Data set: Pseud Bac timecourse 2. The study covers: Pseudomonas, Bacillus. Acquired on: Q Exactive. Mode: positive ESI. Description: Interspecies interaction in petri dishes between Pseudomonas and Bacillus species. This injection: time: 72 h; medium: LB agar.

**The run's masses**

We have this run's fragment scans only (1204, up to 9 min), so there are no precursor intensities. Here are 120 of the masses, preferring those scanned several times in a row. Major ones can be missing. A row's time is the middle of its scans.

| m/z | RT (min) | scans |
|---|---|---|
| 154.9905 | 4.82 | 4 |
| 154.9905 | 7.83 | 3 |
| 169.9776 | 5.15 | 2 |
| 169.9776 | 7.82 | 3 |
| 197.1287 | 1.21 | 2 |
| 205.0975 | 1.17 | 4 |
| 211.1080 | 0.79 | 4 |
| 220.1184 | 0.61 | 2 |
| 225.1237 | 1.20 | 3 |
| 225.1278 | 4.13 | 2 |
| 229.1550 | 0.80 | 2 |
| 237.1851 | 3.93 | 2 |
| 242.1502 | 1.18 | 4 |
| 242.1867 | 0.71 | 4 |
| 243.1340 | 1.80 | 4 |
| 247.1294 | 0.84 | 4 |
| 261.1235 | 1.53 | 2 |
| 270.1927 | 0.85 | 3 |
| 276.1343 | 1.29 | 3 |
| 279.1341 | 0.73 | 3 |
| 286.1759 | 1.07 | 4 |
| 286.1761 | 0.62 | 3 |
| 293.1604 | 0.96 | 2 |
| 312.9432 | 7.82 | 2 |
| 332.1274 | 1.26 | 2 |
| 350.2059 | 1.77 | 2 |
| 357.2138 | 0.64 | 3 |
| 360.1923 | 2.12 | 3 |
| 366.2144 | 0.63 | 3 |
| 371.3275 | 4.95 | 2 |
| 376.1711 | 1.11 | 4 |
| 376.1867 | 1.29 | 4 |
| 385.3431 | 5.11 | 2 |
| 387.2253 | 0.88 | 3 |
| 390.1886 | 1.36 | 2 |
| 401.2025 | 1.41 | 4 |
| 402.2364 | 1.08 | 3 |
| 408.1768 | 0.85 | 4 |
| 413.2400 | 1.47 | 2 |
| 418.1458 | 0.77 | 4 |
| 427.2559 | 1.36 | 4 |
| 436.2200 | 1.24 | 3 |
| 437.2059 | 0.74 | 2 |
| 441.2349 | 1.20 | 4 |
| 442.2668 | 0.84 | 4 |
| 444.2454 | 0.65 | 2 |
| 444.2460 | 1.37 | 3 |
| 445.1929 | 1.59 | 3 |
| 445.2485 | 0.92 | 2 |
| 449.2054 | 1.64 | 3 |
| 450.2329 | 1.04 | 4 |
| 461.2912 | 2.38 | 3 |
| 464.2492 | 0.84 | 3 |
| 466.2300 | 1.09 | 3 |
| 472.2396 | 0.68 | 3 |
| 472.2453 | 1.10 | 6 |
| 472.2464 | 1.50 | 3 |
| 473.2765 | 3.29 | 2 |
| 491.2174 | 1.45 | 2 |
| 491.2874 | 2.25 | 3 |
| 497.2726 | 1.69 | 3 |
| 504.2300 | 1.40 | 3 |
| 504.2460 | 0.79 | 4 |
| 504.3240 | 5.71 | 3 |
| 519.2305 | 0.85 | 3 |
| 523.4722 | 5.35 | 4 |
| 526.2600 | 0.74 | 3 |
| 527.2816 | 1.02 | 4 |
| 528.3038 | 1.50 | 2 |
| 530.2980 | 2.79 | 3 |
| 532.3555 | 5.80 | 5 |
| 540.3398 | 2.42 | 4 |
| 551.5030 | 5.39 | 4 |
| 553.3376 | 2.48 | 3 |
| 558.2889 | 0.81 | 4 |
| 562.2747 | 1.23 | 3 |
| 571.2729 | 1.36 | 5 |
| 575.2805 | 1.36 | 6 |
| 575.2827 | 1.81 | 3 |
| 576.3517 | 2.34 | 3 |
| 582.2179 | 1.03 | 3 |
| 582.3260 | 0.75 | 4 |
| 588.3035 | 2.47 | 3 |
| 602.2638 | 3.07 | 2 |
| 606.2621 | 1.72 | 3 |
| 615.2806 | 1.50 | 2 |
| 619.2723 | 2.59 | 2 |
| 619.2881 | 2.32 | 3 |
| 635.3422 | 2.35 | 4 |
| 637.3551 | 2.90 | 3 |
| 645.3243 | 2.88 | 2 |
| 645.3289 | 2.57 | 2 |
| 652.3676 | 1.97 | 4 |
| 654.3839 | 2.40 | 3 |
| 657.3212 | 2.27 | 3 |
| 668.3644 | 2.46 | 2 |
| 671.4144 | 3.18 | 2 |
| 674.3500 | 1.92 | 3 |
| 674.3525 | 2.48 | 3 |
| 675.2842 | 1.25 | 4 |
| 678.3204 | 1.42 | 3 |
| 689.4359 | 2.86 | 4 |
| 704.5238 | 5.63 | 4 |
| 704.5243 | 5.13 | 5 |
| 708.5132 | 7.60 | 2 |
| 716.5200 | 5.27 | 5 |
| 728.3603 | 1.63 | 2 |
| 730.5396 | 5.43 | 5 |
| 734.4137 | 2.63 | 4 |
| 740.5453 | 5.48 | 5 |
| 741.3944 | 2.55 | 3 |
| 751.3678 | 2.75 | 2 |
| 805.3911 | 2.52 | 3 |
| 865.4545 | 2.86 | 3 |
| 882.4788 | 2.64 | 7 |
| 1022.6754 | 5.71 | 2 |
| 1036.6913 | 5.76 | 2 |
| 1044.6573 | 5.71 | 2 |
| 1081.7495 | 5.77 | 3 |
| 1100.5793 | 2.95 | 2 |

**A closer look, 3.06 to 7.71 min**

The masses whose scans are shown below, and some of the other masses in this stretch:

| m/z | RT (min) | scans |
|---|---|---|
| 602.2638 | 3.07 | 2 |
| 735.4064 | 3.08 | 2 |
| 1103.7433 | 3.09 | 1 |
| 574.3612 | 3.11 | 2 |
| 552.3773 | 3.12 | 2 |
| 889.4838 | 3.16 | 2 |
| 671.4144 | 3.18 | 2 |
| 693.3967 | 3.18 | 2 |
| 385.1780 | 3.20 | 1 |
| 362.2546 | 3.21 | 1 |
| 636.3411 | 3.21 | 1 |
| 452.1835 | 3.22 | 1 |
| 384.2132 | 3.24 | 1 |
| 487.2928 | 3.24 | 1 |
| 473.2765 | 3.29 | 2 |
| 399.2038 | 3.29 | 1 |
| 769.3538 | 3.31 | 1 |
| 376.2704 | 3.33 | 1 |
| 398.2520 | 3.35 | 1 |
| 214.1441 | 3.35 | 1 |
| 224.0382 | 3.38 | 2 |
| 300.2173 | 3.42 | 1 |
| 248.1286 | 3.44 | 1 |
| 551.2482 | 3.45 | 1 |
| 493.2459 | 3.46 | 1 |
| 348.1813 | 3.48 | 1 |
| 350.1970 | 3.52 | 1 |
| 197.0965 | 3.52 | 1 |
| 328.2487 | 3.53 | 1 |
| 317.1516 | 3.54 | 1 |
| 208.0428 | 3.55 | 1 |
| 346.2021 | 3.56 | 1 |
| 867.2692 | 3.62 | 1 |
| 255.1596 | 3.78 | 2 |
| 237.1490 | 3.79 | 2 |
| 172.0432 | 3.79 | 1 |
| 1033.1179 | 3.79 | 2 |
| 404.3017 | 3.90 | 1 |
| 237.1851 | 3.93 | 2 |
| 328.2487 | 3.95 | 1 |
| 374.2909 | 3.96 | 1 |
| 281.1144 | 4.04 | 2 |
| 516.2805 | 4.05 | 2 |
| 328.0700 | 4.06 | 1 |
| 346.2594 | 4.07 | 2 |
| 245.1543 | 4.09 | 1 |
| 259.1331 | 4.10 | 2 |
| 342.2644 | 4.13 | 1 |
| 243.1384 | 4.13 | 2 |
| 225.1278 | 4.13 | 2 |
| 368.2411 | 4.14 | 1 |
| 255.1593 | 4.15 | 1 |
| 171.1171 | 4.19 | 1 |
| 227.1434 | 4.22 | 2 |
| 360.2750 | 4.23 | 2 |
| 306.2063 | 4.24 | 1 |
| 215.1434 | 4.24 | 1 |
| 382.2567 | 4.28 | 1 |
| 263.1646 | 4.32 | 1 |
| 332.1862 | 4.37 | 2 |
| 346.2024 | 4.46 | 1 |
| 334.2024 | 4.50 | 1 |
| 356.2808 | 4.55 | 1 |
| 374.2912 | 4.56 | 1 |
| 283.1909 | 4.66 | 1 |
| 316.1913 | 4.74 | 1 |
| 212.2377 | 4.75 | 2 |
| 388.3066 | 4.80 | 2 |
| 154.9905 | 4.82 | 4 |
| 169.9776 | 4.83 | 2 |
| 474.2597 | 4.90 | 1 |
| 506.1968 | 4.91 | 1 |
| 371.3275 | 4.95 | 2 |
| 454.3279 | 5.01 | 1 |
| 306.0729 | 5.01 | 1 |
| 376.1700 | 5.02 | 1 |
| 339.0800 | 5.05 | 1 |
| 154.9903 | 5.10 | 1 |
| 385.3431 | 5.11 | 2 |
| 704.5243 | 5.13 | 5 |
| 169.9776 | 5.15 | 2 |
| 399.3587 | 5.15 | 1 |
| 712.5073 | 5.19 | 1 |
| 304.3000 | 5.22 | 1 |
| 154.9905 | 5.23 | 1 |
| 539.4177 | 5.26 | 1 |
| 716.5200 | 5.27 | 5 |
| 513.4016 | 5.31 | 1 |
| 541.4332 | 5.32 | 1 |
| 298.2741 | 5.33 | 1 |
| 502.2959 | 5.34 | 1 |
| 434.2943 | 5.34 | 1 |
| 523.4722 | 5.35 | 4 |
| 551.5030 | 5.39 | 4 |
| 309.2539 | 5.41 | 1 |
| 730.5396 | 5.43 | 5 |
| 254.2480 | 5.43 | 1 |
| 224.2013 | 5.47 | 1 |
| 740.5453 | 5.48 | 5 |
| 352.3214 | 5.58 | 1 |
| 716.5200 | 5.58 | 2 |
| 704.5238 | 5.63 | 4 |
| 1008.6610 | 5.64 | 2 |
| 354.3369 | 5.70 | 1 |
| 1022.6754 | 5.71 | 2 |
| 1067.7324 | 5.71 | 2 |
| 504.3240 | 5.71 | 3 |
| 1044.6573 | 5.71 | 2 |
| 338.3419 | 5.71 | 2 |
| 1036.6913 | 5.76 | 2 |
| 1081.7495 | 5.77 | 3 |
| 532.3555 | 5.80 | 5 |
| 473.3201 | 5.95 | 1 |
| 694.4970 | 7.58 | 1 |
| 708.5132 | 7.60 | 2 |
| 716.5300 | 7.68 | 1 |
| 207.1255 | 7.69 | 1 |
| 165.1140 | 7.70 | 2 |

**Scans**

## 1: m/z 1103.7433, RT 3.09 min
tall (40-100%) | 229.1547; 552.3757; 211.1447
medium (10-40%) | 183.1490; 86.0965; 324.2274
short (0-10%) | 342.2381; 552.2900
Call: Ion formula C56H99N10O12+; adduct and structure open. Estimated probability 0.95.
Peak formulas, by exact mass:
  m/z 342.2381 C17H32N3O4+
  m/z 229.1547 C11H21N2O3+
  m/z 211.1447 C11H19N2O2+
  m/z 183.1490 C10H19N2O+
  m/z 86.0965 C5H12N+

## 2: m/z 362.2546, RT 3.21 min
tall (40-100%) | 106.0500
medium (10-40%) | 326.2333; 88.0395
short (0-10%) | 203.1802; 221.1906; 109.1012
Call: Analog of 3-hydroxylauroyl serine (CCCCCCCCCC(O)CC(=O)NC(CO)C(=O)O); mass difference +58.0419, +C3H6O. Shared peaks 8, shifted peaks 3. That gives C18H35NO6 ([M+H]+). The link is tentative.
Peak formulas, by exact mass:
  m/z 326.2333 C18H32NO4+
  m/z 221.1906 C15H25O+
  m/z 109.1012 C8H13+
  m/z 106.0500 C3H8NO3+
  m/z 88.0395 C3H6NO2+

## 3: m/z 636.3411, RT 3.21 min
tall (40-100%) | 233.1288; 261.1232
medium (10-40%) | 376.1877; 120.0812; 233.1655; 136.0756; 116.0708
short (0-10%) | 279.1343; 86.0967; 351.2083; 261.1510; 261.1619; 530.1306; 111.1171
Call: C34H46N5O7+; most likely C34H45N5O7 as [M+H]+. No structure assigned. Estimated probability 0.96.
Chance of each structure for C34H45N5O7 [M+H]+:
  7% CCC(C)C(NC(=O)C(N)Cc1ccccc1)C(=O)N1CCCC1C(=O)NC(Cc1ccc(O)cc1)C(=O)N1CCCC1C(=O)O (in silico)
  3% CC(C)CC(NC(=O)C(N)Cc1ccccc1)C(=O)N1CCCC1C(=O)NC(Cc1ccc(O)cc1)C(=O)N1CCCC1C(=O)O (in silico)
  90% other
Peak formulas, by exact mass:
  m/z 376.1877 C19H26N3O5+
  m/z 351.2083 C22H27N2O2+
  m/z 279.1343 C14H19N2O4+
  m/z 261.1232 C14H17N2O3+
  m/z 233.1655 C14H21N2O+
  m/z 233.1288 C13H17N2O2+
  m/z 136.0756 C8H10NO+
  m/z 120.0812 C8H10N+
  m/z 116.0708 C5H10NO2+
  m/z 111.1171 C8H15+
  m/z 86.0967 C5H12N+

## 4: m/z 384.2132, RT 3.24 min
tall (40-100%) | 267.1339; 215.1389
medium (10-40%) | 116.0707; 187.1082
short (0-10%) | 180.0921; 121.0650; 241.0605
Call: C18H30N3O6+; most likely C18H29N3O6 as [M+H]+. No structure assigned. Estimated probability 0.98.
Peak formulas, by exact mass:
  m/z 267.1339 C13H19N2O4+
  m/z 215.1389 C10H19N2O3+
  m/z 187.1082 C8H15N2O3+
  m/z 121.0650 C8H9O+
  m/z 116.0707 C5H10NO2+

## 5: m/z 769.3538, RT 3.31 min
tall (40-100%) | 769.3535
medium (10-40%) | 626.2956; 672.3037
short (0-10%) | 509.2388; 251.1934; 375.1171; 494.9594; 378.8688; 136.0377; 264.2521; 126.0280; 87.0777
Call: C39H50N6NaO9+; most likely C39H50N6O9 as [M+Na]+. No structure assigned. Estimated probability 0.92. Class: Polypeptides. This ion alone may not settle the call.
Peak formulas, by exact mass:
  m/z 769.3535 C39H50N6NaO9+ precursor
  m/z 136.0377 C5H7NNaO2+

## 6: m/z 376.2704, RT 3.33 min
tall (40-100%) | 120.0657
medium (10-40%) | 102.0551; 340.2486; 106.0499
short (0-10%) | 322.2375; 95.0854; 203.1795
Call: C19H38NO6+; most likely C19H37NO6 as [M+H]+. No structure assigned. Estimated probability 0.96.
Peak formulas, by exact mass:
  m/z 340.2486 C19H34NO4+
  m/z 322.2375 C19H32NO3+
  m/z 203.1795 C15H23+
  m/z 120.0657 C4H10NO3+
  m/z 106.0499 C3H8NO3+
  m/z 102.0551 C4H8NO2+
  m/z 95.0854 C7H11+

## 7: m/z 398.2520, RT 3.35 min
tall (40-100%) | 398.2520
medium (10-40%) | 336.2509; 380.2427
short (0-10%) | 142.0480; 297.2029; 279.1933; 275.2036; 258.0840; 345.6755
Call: Appears at about the same time as scan 6, and together they fit one molecule, C19H37NO6, as [M+H]+ there and [M+Na]+ here. So this ion is probably C19H37NNaO6+.
Peak formulas, by exact mass:
  m/z 398.2520 C19H37NNaO6+ precursor
  m/z 336.2509 C18H35NNaO3+
  m/z 297.2029 C15H30NaO4+
  m/z 279.1933 C15H28NaO3+
  m/z 142.0480 C4H9NNaO3+

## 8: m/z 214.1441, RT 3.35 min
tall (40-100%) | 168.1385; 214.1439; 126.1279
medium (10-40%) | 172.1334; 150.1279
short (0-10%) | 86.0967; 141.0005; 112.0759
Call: C11H20NO3+; most likely C11H19NO3 as [M+H]+. No structure assigned. Estimated probability 0.97. Class: Carboxylic acids and derivatives.
Chance of each structure for C11H19NO3 [M+H]+:
  30% 4-methyl-2-[[(Z)-4-oxopent-2-en-2-yl]amino]pentanoic acid, CC(=O)C=C(C)NC(CC(C)C)C(=O)O
  3% CCC(C)C(NC(C)=CC(C)=O)C(=O)O (in silico)
  67% other
Peak formulas, by exact mass:
  m/z 214.1439 C11H20NO3+ precursor
  m/z 172.1334 C9H18NO2+
  m/z 168.1385 C10H18NO+
  m/z 150.1279 C10H16N+
  m/z 126.1279 C8H16N+
  m/z 112.0759 C6H10NO+
  m/z 86.0967 C5H12N+

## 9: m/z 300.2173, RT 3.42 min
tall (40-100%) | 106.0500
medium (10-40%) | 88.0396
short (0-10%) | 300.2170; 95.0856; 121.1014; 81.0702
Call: C16H30NO4+; most likely C16H29NO4 as [M+H]+. No structure assigned. Estimated probability 0.92. Class: Carboxylic acids and derivatives.
Peak formulas, by exact mass:
  m/z 300.2170 C16H30NO4+ precursor
  m/z 121.1014 C9H13+
  m/z 106.0500 C3H8NO3+
  m/z 95.0856 C7H11+
  m/z 88.0396 C3H6NO2+
  m/z 81.0702 C6H9+

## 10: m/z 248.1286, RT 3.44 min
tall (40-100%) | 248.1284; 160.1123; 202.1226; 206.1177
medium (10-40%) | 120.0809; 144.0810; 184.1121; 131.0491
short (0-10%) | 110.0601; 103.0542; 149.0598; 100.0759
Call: C14H18NO3+; most likely C14H17NO3 as [M+H]+. No structure assigned. Estimated probability 0.99. Class: Carboxylic acids and derivatives.
Chance of each structure for C14H17NO3 [M+H]+:
  44% 2-(4-oxopent-2-en-2-ylamino)-3-phenylpropanoic acid, CC(=O)C=C(C)NC(Cc1ccccc1)C(=O)O
  56% other
Peak formulas, by exact mass:
  m/z 248.1284 C14H18NO3+ precursor
  m/z 206.1177 C12H16NO2+
  m/z 202.1226 C13H16NO+
  m/z 184.1121 C13H14N+
  m/z 160.1123 C11H14N+
  m/z 149.0598 C9H9O2+
  m/z 144.0810 C10H10N+
  m/z 131.0491 C9H7O+
  m/z 120.0809 C8H10N+
  m/z 110.0601 C6H8NO+
  m/z 103.0542 C8H7+
  m/z 100.0759 C5H10NO+

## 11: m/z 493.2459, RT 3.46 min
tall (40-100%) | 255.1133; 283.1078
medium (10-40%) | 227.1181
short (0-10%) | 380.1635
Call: Best ion formula, uncertain: C27H33N4O5+. This ion alone may not settle the call. Estimated probability 0.86.
Peak formulas, by exact mass:
  m/z 283.1078 C16H15N2O3+
  m/z 255.1133 C15H15N2O2+
  m/z 227.1181 C14H15N2O+

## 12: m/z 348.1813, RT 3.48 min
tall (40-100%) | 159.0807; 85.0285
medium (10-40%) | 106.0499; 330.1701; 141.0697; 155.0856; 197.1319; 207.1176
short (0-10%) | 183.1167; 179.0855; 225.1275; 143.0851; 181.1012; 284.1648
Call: C19H26NO5+; most likely C19H25NO5 as [M+H]+. No structure assigned. Estimated probability 0.75.
Peak formulas, by exact mass:
  m/z 330.1701 C19H24NO4+
  m/z 284.1648 C18H22NO2+
  m/z 225.1275 C16H17O+
  m/z 207.1176 C16H15+
  m/z 197.1319 C15H17+
  m/z 183.1167 C14H15+
  m/z 181.1012 C14H13+
  m/z 179.0855 C14H11+
  m/z 159.0807 C11H11O+
  m/z 155.0856 C12H11+
  m/z 143.0851 C11H11+
  m/z 141.0697 C11H9+
  m/z 106.0499 C3H8NO3+
  m/z 85.0285 C4H5O2+

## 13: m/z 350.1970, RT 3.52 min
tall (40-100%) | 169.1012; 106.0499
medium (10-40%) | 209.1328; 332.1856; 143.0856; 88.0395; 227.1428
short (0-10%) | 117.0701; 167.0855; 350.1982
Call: Best ion formula, uncertain: C19H28NO5+. Estimated probability 0.65.
Peak formulas, by exact mass:
  m/z 350.1982 C19H28NO5+ precursor
  m/z 332.1856 C19H26NO4+
  m/z 227.1428 C16H19O+
  m/z 209.1328 C16H17+
  m/z 169.1012 C13H13+
  m/z 167.0855 C13H11+
  m/z 143.0856 C11H11+
  m/z 117.0701 C9H9+
  m/z 106.0499 C3H8NO3+
  m/z 88.0395 C3H6NO2+

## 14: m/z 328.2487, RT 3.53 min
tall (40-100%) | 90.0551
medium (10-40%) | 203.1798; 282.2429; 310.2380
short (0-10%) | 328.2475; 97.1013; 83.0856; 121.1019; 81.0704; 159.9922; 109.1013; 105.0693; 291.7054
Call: C18H34NO4+; most likely C18H33NO4 as [M+H]+. No structure assigned. Estimated probability 0.85. Class: Carboxylic acids and derivatives.
Peak formulas, by exact mass:
  m/z 328.2475 C18H34NO4+ precursor
  m/z 310.2380 C18H32NO3+
  m/z 282.2429 C17H32NO2+
  m/z 203.1798 C15H23+
  m/z 121.1019 C9H13+
  m/z 109.1013 C8H13+
  m/z 105.0693 C8H9+
  m/z 97.1013 C7H13+
  m/z 90.0551 C3H8NO2+
  m/z 83.0856 C6H11+
  m/z 81.0704 C6H9+

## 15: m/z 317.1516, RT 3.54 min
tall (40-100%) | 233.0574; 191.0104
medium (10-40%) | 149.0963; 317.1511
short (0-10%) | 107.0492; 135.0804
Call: C15H26O5P+; most likely C15H25O5P as [M+H]+. No structure assigned. Estimated probability 0.99.
Peak formulas, by exact mass:
  m/z 317.1511 C15H26O5P+ precursor
  m/z 233.0574 C9H14O5P+
  m/z 191.0104 C6H8O5P+
  m/z 149.0963 C10H13O+
  m/z 135.0804 C9H11O+
  m/z 107.0492 C7H7O+

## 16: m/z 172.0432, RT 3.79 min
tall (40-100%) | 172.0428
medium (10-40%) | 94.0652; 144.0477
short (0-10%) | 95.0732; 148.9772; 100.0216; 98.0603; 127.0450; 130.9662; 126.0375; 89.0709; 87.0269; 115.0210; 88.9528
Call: Ion formula C7H10NO2S+; adduct and structure open. Estimated probability 0.97.
Peak formulas, by exact mass:
  m/z 172.0428 C7H10NO2S+ precursor
  m/z 144.0477 C6H10NOS+
  m/z 126.0375 C6H8NS+
  m/z 115.0210 C5H7OS+
  m/z 100.0216 C4H6NS+
  m/z 98.0603 C5H8NO+
  m/z 94.0652 C6H8N+
  m/z 87.0269 C4H7S+

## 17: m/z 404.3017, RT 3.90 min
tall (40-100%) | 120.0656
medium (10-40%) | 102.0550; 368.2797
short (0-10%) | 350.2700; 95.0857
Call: C21H42NO6+; most likely C21H41NO6 as [M+H]+. No structure assigned. Estimated probability 0.87.
Peak formulas, by exact mass:
  m/z 368.2797 C21H38NO4+
  m/z 350.2700 C21H36NO3+
  m/z 120.0656 C4H10NO3+
  m/z 102.0550 C4H8NO2+
  m/z 95.0857 C7H11+

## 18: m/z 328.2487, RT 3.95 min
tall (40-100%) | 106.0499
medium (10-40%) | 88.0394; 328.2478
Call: C18H34NO4+; most likely C18H33NO4 as [M+H]+. No structure assigned. Estimated probability 0.96. Class: Carboxylic acids and derivatives.
Peak formulas, by exact mass:
  m/z 328.2478 C18H34NO4+ precursor
  m/z 106.0499 C3H8NO3+
  m/z 88.0394 C3H6NO2+

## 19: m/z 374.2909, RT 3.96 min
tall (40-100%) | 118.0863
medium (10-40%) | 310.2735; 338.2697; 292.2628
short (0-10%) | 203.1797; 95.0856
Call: C20H40NO5+; most likely C20H39NO5 as [M+H]+. No structure assigned. Estimated probability 0.91. Class: Carboxylic acids and derivatives.
Peak formulas, by exact mass:
  m/z 338.2697 C20H36NO3+
  m/z 310.2735 C19H36NO2+
  m/z 292.2628 C19H34NO+
  m/z 203.1797 C15H23+
  m/z 118.0863 C5H12NO2+
  m/z 95.0856 C7H11+

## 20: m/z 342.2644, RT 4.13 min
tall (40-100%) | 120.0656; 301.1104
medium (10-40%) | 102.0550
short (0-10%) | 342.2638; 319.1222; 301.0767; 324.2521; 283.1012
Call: Ion formula C19H36NO4+; adduct and structure open. This ion alone may not settle the call. Estimated probability 0.96.
Peak formulas, by exact mass:
  m/z 342.2638 C19H36NO4+ precursor
  m/z 120.0656 C4H10NO3+
  m/z 102.0550 C4H8NO2+

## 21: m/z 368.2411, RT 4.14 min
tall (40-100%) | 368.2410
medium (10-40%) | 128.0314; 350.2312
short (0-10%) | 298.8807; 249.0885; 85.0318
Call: Ion formula C18H35NNaO5+; adduct and structure open. Estimated probability 0.96.
Chance of each structure for C18H35NO5 [M+Na]+:
  10% CCCCCCCCCCCCC(O)CC(=O)NC(CO)C(=O)O (in silico)
  7% Broussonetine D, O=C(CCCCO)CCCCCCCCC1NC(CO)C(O)C1O
  3% Broussonetine C, O=C(CCCO)CCCCCCCCCC1NC(CO)C(O)C1O
  80% other
Peak formulas, by exact mass:
  m/z 368.2410 C18H35NNaO5+ precursor
  m/z 350.2312 C18H33NNaO4+
  m/z 128.0314 C3H7NNaO3+

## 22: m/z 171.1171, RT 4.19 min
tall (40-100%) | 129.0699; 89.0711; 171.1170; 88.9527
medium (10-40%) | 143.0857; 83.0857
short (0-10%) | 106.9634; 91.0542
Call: Ion formula C13H15+; adduct and structure open. May be an in-source fragment. Estimated probability 0.97.
Peak formulas, by exact mass:
  m/z 171.1170 C13H15+ precursor
  m/z 143.0857 C11H11+
  m/z 129.0699 C10H9+
  m/z 91.0542 C7H7+
  m/z 83.0857 C6H11+

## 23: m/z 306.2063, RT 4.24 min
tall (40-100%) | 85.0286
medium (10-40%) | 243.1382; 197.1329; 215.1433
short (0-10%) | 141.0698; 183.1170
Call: Level 4: C18H27NO3 | [M+H]+.
Peak formulas, by exact mass:
  m/z 243.1382 C16H19O2+
  m/z 215.1433 C15H19O+
  m/z 197.1329 C15H17+
  m/z 141.0698 C11H9+
  m/z 85.0286 C4H5O2+

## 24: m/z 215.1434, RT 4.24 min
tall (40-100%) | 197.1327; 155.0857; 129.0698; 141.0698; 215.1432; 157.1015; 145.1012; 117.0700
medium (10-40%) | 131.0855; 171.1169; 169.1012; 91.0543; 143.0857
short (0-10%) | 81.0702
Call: Ion formula C15H19O+; adduct and structure open. Estimated probability 1.00.
Peak formulas, by exact mass:
  m/z 215.1432 C15H19O+ precursor
  m/z 197.1327 C15H17+
  m/z 171.1169 C13H15+
  m/z 169.1012 C13H13+
  m/z 157.1015 C12H13+
  m/z 155.0857 C12H11+
  m/z 145.1012 C11H13+
  m/z 143.0857 C11H11+
  m/z 141.0698 C11H9+
  m/z 131.0855 C10H11+
  m/z 129.0698 C10H9+
  m/z 117.0700 C9H9+
  m/z 91.0543 C7H7+
  m/z 81.0702 C6H9+

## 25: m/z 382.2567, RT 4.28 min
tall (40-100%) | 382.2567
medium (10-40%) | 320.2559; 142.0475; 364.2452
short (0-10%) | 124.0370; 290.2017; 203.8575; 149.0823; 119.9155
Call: C19H37NNaO5+; most likely C19H37NO5 as [M+Na]+. No structure assigned. Estimated probability 0.99. Class: Carboxylic acids and derivatives.
Chance of each structure for C19H37NO5 [M+Na]+:
  14% CCCCCCCCCCCCC(O)CC(=O)NC(C(=O)O)C(C)O (in silico)
  86% other
Peak formulas, by exact mass:
  m/z 382.2567 C19H37NNaO5+ precursor
  m/z 364.2452 C19H35NNaO4+
  m/z 320.2559 C18H35NNaO2+
  m/z 142.0475 C4H9NNaO3+
  m/z 124.0370 C4H7NNaO2+

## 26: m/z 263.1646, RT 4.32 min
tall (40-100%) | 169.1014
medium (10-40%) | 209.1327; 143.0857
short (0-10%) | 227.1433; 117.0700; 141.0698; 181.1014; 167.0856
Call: Ion formula C16H23O3+; adduct and structure open. Estimated probability 1.00.
Peak formulas, by exact mass:
  m/z 227.1433 C16H19O+
  m/z 209.1327 C16H17+
  m/z 181.1014 C14H13+
  m/z 169.1014 C13H13+
  m/z 167.0856 C13H11+
  m/z 143.0857 C11H11+
  m/z 141.0698 C11H9+
  m/z 117.0700 C9H9+

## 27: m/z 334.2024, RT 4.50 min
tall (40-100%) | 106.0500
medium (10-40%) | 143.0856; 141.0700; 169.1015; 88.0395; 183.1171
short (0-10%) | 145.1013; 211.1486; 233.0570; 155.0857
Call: C19H28NO4+; most likely C19H27NO4 as [M+H]+. No structure assigned. Estimated probability 0.76. Class: Carboxylic acids and derivatives.
Peak formulas, by exact mass:
  m/z 211.1486 C16H19+
  m/z 183.1171 C14H15+
  m/z 169.1015 C13H13+
  m/z 155.0857 C12H11+
  m/z 145.1013 C11H13+
  m/z 143.0856 C11H11+
  m/z 141.0700 C11H9+
  m/z 106.0500 C3H8NO3+
  m/z 88.0395 C3H6NO2+

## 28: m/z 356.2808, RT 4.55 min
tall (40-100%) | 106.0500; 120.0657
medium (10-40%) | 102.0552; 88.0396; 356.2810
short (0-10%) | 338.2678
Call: Probably FA 17:1 amide of serine, C20H37NO4, as [M+H]+. Estimated probability 0.82.
Peak formulas, by exact mass:
  m/z 356.2810 C20H38NO4+ precursor
  m/z 120.0657 C4H10NO3+
  m/z 106.0500 C3H8NO3+
  m/z 102.0552 C4H8NO2+
  m/z 88.0396 C3H6NO2+

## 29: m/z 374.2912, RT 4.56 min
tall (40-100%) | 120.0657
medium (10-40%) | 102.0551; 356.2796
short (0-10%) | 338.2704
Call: C20H40NO5+; most likely C20H39NO5 as [M+H]+. No structure assigned. Estimated probability 0.99. Class: Carboxylic acids and derivatives.
Peak formulas, by exact mass:
  m/z 356.2796 C20H38NO4+
  m/z 338.2704 C20H36NO3+
  m/z 120.0657 C4H10NO3+
  m/z 102.0551 C4H8NO2+

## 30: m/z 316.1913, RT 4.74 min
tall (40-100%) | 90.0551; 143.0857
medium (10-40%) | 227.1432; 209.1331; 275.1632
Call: Ion formula C19H26NO3+; adduct and structure open. Estimated probability 0.97. Class: Carboxylic acids and derivatives.
Peak formulas, by exact mass:
  m/z 227.1432 C16H19O+
  m/z 209.1331 C16H17+
  m/z 143.0857 C11H11+
  m/z 90.0551 C3H8NO2+

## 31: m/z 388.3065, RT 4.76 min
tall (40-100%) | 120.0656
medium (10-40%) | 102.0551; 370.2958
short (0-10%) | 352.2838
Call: C21H42NO5+; most likely C21H41NO5 as [M+H]+. No structure assigned. Estimated probability 1.00. Class: Carboxylic acids and derivatives.
Peak formulas, by exact mass:
  m/z 370.2958 C21H40NO4+
  m/z 352.2838 C21H38NO3+
  m/z 120.0656 C4H10NO3+
  m/z 102.0551 C4H8NO2+

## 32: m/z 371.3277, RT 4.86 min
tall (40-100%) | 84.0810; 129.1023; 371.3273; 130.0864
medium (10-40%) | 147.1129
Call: Level 2: C21H42N2O3 | [M+H]+ | CCCCCCCCCCCCCCC(=O)NC(CCCCN)C(=O)O Branching and double-bond position are not determined by this spectrum.
Peak formulas, by exact mass:
  m/z 371.3273 C21H43N2O3+ precursor
  m/z 147.1129 C6H15N2O2+
  m/z 130.0864 C6H12NO2+
  m/z 129.1023 C6H13N2O+
  m/z 84.0810 C5H10N+

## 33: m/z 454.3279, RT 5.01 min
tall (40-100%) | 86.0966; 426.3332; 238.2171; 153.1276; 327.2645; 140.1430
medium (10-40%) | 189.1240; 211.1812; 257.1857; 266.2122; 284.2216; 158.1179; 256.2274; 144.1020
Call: C24H44N3O5+; most likely C24H43N3O5 as [M+H]+. No structure assigned. Estimated probability 0.99. Class: Peptidomimetics.
Peak formulas, by exact mass:
  m/z 426.3332 C23H44N3O4+
  m/z 327.2645 C18H35N2O3+
  m/z 284.2216 C16H30NO3+
  m/z 266.2122 C16H28NO2+
  m/z 257.1857 C13H25N2O3+
  m/z 256.2274 C15H30NO2+
  m/z 238.2171 C15H28NO+
  m/z 211.1812 C12H23N2O+
  m/z 189.1240 C8H17N2O3+
  m/z 158.1179 C8H16NO2+
  m/z 153.1276 C10H17O+
  m/z 144.1020 C7H14NO2+
  m/z 140.1430 C9H18N+
  m/z 86.0966 C5H12N+

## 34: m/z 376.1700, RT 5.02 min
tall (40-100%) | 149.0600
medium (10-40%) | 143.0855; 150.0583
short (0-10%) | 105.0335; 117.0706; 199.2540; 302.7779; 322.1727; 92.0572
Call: Low-mass fragments fit 143.0855 C11H11+, 117.0706 C9H9+. Formula candidates: C19H26N3O3S+ 0.24. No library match.

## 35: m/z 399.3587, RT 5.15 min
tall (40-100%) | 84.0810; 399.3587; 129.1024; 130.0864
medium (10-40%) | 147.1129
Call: [M+H]+, C23H46N2O3, CCCCCCCCCCCCCCCCC(=O)NC(CCCCN)C(=O)O, Lys-C17:0 [level 2] Chain, branch and double-bond positions are not determined.
Peak formulas, by exact mass:
  m/z 399.3587 C23H47N2O3+ precursor
  m/z 147.1129 C6H15N2O2+
  m/z 130.0864 C6H12NO2+
  m/z 129.1024 C6H13N2O+
  m/z 84.0810 C5H10N+

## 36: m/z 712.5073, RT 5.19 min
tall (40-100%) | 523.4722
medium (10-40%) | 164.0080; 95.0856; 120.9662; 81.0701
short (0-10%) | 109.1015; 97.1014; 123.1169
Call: Low-mass fragments fit 123.1169 C9H15+, 109.1015 C8H13+, 97.1014 C7H13+, 95.0856 C7H11+, 81.0701 C6H9+. Formula: undetermined. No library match.

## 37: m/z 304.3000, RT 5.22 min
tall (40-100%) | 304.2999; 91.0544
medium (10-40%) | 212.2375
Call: Ion formula C21H38N+; adduct and structure open. Estimated probability 1.00. Class: Benzene and substituted derivatives.
Peak formulas, by exact mass:
  m/z 304.2999 C21H38N+ precursor
  m/z 212.2375 C14H30N+
  m/z 91.0544 C7H7+

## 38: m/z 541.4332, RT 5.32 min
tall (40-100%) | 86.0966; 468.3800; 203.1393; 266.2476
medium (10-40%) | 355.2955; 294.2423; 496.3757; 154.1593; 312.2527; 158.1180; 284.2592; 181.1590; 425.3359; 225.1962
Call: C29H57N4O5+; most likely C29H53N3O5 as [M+NH4]+. No structure assigned. Estimated probability 0.91. Class: Peptidomimetics.
Peak formulas, by exact mass:
  m/z 496.3757 C27H50N3O5+
  m/z 468.3800 C26H50N3O4+
  m/z 355.2955 C20H39N2O3+
  m/z 312.2527 C18H34NO3+
  m/z 294.2423 C18H32NO2+
  m/z 284.2592 C17H34NO2+
  m/z 266.2476 C17H32NO+
  m/z 225.1962 C13H25N2O+
  m/z 203.1393 C9H19N2O3+
  m/z 181.1590 C12H21O+
  m/z 158.1180 C8H16NO2+
  m/z 154.1593 C10H20N+
  m/z 86.0966 C5H12N+

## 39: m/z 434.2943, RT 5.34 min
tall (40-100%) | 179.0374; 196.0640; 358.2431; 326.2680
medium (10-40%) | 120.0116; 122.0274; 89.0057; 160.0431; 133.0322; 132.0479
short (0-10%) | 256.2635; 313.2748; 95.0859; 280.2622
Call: C22H44NO5S+; most likely C22H43NO5S as [M+H]+. No structure assigned. Estimated probability 0.97. Class: Carboxylic acids and derivatives.
Chance of each structure for C22H43NO5S [M+H]+:
  50% CCCCCCCCCCCCCCCC(=O)NC(CSCC(O)CO)C(=O)O
  9% CCCCCCCCCCCCCCCC(=O)NC(CSC(CO)CO)C(=O)O
  41% other
Peak formulas, by exact mass:
  m/z 326.2680 C19H36NO3+
  m/z 313.2748 C19H37O3+
  m/z 256.2635 C16H34NO+
  m/z 196.0640 C6H14NO4S+
  m/z 179.0374 C6H11O4S+
  m/z 160.0431 C6H10NO2S+
  m/z 133.0322 C5H9O2S+
  m/z 132.0479 C5H10NOS+
  m/z 122.0274 C3H8NO2S+
  m/z 120.0116 C3H6NO2S+
  m/z 95.0859 C7H11+
  m/z 89.0057 C3H5OS+

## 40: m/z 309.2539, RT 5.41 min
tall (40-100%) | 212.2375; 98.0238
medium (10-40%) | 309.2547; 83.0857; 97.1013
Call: Ion C18H33N2O2+; neutral C18H32N2O2, RDBE 4; structure open.
Peak formulas, by exact mass:
  m/z 309.2547 C18H33N2O2+ precursor
  m/z 212.2375 C14H30N+
  m/z 98.0238 C4H4NO2+
  m/z 97.1013 C7H13+
  m/z 83.0857 C6H11+

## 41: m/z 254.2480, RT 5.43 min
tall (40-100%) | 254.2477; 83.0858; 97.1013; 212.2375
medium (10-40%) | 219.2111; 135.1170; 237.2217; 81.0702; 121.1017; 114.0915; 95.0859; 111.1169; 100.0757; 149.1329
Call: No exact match. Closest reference: a known compound, NCCCCCCCCCCCCCCCC(=O)C1CCCCC1 ([M+H]+ 338.3417), shifted by -84.0939 (-C6H12). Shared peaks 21, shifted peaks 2. So [M+H]+ of C16H31NO. Probably C6H12 fewer (shorter chain); the site is not known. The formula is firmer than the structure.
Peak formulas, by exact mass:
  m/z 254.2477 C16H32NO+ precursor
  m/z 237.2217 C16H29O+
  m/z 219.2111 C16H27+
  m/z 135.1170 C10H15+
  m/z 121.1017 C9H13+
  m/z 114.0915 C6H12NO+
  m/z 111.1169 C8H15+
  m/z 100.0757 C5H10NO+
  m/z 97.1013 C7H13+
  m/z 95.0859 C7H11+
  m/z 83.0858 C6H11+
  m/z 81.0702 C6H9+

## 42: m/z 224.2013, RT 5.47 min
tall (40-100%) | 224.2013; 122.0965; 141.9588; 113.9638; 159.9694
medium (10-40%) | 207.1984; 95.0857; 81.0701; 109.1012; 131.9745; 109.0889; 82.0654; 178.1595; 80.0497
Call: C14H26NO+; most likely C14H25NO as [M+H]+. No structure assigned. Estimated probability 0.95.
Peak formulas, by exact mass:
  m/z 224.2013 C14H26NO+ precursor
  m/z 178.1595 C12H20N+
  m/z 122.0965 C8H12N+
  m/z 109.1012 C8H13+
  m/z 95.0857 C7H11+
  m/z 82.0654 C5H8N+
  m/z 81.0701 C6H9+
  m/z 80.0497 C5H6N+

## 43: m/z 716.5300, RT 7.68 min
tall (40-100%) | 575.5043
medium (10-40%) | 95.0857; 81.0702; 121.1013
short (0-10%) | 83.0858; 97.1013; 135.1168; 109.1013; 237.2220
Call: Low-mass fragments fit 135.1168 C10H15+, 121.1013 C9H13+, 109.1013 C8H13+, 97.1013 C7H13+, 95.0857 C7H11+, 83.0858 C6H11+, 81.0702 C6H9+. Formula candidates: C39H74NO10+ 0.50. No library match.

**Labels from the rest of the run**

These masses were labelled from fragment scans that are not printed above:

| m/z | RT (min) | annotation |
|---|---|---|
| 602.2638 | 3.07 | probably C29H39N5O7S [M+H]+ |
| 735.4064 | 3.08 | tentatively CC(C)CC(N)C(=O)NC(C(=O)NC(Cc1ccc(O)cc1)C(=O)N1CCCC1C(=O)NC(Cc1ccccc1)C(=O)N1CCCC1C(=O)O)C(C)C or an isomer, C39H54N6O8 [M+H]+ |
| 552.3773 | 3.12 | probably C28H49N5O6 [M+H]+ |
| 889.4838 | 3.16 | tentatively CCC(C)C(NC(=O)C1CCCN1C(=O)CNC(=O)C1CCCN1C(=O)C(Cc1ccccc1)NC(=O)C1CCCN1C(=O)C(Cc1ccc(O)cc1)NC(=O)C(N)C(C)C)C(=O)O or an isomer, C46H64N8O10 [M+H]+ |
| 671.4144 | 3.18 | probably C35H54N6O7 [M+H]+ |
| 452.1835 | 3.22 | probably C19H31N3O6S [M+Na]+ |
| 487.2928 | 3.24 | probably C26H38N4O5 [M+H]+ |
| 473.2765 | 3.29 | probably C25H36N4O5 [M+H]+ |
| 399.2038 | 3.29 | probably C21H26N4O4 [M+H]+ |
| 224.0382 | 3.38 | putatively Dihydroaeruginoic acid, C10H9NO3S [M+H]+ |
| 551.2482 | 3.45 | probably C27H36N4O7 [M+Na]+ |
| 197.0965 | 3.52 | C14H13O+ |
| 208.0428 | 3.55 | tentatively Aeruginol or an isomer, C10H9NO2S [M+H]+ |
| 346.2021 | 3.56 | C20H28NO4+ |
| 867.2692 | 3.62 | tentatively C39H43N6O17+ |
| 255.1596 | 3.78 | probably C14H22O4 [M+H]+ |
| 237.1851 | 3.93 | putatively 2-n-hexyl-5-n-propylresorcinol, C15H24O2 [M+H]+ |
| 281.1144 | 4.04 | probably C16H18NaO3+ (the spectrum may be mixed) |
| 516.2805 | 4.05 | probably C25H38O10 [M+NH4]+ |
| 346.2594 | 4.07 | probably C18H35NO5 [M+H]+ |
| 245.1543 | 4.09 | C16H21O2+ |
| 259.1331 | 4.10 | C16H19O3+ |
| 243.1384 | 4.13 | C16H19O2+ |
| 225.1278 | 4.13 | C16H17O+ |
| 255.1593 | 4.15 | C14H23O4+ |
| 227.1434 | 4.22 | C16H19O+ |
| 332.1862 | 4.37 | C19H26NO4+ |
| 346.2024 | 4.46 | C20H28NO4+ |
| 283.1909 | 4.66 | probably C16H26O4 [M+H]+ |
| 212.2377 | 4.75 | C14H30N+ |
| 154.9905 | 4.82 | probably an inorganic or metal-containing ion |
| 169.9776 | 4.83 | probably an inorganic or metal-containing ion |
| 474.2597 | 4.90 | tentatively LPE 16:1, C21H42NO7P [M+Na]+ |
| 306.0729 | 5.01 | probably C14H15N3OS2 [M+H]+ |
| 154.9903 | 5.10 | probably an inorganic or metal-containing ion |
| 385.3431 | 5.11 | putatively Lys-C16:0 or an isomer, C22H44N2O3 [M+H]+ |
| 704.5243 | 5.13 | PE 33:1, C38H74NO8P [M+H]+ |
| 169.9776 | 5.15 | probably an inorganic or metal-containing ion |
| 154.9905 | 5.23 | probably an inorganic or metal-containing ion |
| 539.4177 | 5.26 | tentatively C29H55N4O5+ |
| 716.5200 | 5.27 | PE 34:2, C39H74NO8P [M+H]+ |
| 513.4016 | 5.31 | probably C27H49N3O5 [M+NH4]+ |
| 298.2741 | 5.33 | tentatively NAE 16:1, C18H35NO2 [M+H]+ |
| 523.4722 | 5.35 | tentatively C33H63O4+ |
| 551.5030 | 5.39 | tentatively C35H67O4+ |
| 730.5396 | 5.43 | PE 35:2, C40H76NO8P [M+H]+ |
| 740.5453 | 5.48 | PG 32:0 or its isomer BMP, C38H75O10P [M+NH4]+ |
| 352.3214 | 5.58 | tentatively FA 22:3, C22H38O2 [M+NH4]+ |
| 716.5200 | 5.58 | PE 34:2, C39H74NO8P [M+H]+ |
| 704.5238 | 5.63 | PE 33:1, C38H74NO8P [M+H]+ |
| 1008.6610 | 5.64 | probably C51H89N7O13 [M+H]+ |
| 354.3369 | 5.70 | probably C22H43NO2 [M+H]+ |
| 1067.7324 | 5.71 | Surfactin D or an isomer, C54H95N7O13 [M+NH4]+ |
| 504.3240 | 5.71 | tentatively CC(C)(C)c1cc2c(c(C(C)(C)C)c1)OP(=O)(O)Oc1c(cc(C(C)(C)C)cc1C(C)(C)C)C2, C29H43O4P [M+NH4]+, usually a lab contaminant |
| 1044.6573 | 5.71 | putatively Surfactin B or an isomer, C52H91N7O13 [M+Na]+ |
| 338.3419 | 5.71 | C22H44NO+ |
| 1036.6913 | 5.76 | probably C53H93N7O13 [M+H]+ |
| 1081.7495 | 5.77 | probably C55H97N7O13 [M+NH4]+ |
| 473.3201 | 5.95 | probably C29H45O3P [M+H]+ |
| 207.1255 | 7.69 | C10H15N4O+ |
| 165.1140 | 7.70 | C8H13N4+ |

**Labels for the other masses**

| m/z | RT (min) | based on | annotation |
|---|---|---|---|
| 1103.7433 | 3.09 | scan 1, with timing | probably [2M+H]+ of the molecule that gives 552.3773 (C28H49N5O6) |
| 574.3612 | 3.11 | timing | probably [M+Na]+ of the molecule that gives 552.3773 (C28H49N5O6) |
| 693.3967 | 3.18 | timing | probably [M+Na]+ of the molecule that gives 671.4144 (C35H54N6O7) |
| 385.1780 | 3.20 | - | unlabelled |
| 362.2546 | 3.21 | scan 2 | probably C18H35NO6 [M+H]+ |
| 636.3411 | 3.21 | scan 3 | probably C34H45N5O7 [M+H]+ |
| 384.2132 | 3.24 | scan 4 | probably C18H29N3O6 [M+H]+ |
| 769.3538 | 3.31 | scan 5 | probably C39H50N6O9 [M+Na]+ |
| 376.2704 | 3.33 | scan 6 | probably C19H37NO6 [M+H]+ |
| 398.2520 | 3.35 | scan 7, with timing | probably [M+Na]+ of the molecule that gives 376.2704 (C19H37NO6) |
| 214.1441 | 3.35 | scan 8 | probably C11H19NO3 [M+H]+ |
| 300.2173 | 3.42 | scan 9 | probably C16H29NO4 [M+H]+ |
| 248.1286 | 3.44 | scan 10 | probably C14H17NO3 [M+H]+ |
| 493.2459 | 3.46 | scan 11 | tentatively C27H33N4O5+ |
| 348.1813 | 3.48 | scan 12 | probably C19H25NO5 [M+H]+ |
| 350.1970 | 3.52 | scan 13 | tentatively C19H28NO5+ |
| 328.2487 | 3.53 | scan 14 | probably C18H33NO4 [M+H]+ |
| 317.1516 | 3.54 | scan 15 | probably C15H25O5P [M+H]+ |
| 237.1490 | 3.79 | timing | probably [M+H-H2O]+ of the molecule that gives 255.1596 (C14H22O4) |
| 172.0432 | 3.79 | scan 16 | C7H10NO2S+ |
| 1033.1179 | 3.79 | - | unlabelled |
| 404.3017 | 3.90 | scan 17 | probably C21H41NO6 [M+H]+ |
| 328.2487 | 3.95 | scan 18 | probably C18H33NO4 [M+H]+ |
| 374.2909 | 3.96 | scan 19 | probably C20H39NO5 [M+H]+ |
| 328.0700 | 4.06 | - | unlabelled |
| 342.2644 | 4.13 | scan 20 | probably C19H36NO4+ |
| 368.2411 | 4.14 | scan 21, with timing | probably [M+Na]+ of the molecule that gives 346.2594 (C18H35NO5) |
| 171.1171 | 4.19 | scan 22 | probably C13H15+ |
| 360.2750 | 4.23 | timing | probably [M+H]+ of the molecule that gives 382.2567 (C19H37NO5) |
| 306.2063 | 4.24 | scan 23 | probably C18H27NO3 [M+H]+ |
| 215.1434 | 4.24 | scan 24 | C15H19O+ |
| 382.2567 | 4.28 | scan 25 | probably C19H37NO5 [M+Na]+ |
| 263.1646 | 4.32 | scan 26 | C16H23O3+ |
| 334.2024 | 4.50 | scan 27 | probably C19H27NO4 [M+H]+ |
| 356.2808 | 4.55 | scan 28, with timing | likely FA 17:1 amide of serine, C20H37NO4 [M+H]+, though it may just be [M+H-H2O]+ of the molecule that gives 374.2912 (C20H39NO5) |
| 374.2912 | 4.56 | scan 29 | probably C20H39NO5 [M+H]+ |
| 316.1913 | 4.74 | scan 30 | C19H26NO3+ |
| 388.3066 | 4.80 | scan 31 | probably C21H41NO5 [M+H]+ |
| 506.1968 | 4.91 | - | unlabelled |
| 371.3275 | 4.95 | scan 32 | putatively CCCCCCCCCCCCCCC(=O)NC(CCCCN)C(=O)O or an isomer, C21H42N2O3 [M+H]+ |
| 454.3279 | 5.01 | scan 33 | probably C24H43N3O5 [M+H]+ |
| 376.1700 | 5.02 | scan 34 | unlabelled |
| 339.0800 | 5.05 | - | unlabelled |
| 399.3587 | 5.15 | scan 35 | putatively Lys-C17:0 or an isomer, C23H46N2O3 [M+H]+ |
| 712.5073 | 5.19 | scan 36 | unlabelled |
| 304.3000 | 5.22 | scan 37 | C21H38N+ |
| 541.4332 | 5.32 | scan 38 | probably C29H53N3O5 [M+NH4]+ |
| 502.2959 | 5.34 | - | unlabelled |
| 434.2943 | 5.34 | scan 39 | probably C22H43NO5S [M+H]+ |
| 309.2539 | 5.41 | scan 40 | C18H33N2O2+ |
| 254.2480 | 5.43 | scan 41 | probably C16H31NO [M+H]+ |
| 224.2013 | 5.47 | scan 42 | probably C14H25NO [M+H]+ |
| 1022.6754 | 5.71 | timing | probably [M+H]+ of the molecule that gives 1044.6573 (putatively Surfactin B or an isomer) |
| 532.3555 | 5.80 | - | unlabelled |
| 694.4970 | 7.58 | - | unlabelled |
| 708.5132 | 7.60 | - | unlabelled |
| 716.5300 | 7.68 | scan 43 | unlabelled |

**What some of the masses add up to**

- At 3.12 min, 3 masses probably come from one molecule, C28H49N5O6: 552.3773 [M+H]+, 574.3612 [M+Na]+ and 1103.7433 [2M+H]+.
- At 3.18 min, 2 masses probably come from one molecule, C35H54N6O7: 671.4144 [M+H]+ and 693.3967 [M+Na]+.
- At 3.33 min, 2 masses probably come from one molecule, C19H37NO6: 376.2704 [M+H]+ and 398.2520 [M+Na]+.
- At 3.78 min, 2 masses probably come from one molecule, C14H22O4: 255.1596 [M+H]+ and 237.1490 [M+H-H2O]+.
- At 4.07 min, 2 masses probably come from one molecule, C18H35NO5: 346.2594 [M+H]+ and 368.2411 [M+Na]+.
- At 4.28 min, 2 masses probably come from one molecule, C19H37NO5: 382.2567 [M+Na]+ and 360.2750 [M+H]+.
- At 5.71 min, 2 masses probably come from one molecule, putatively Surfactin B or an isomer (C52H91N7O13): 1044.6573 [M+Na]+ and 1022.6754 [M+H]+.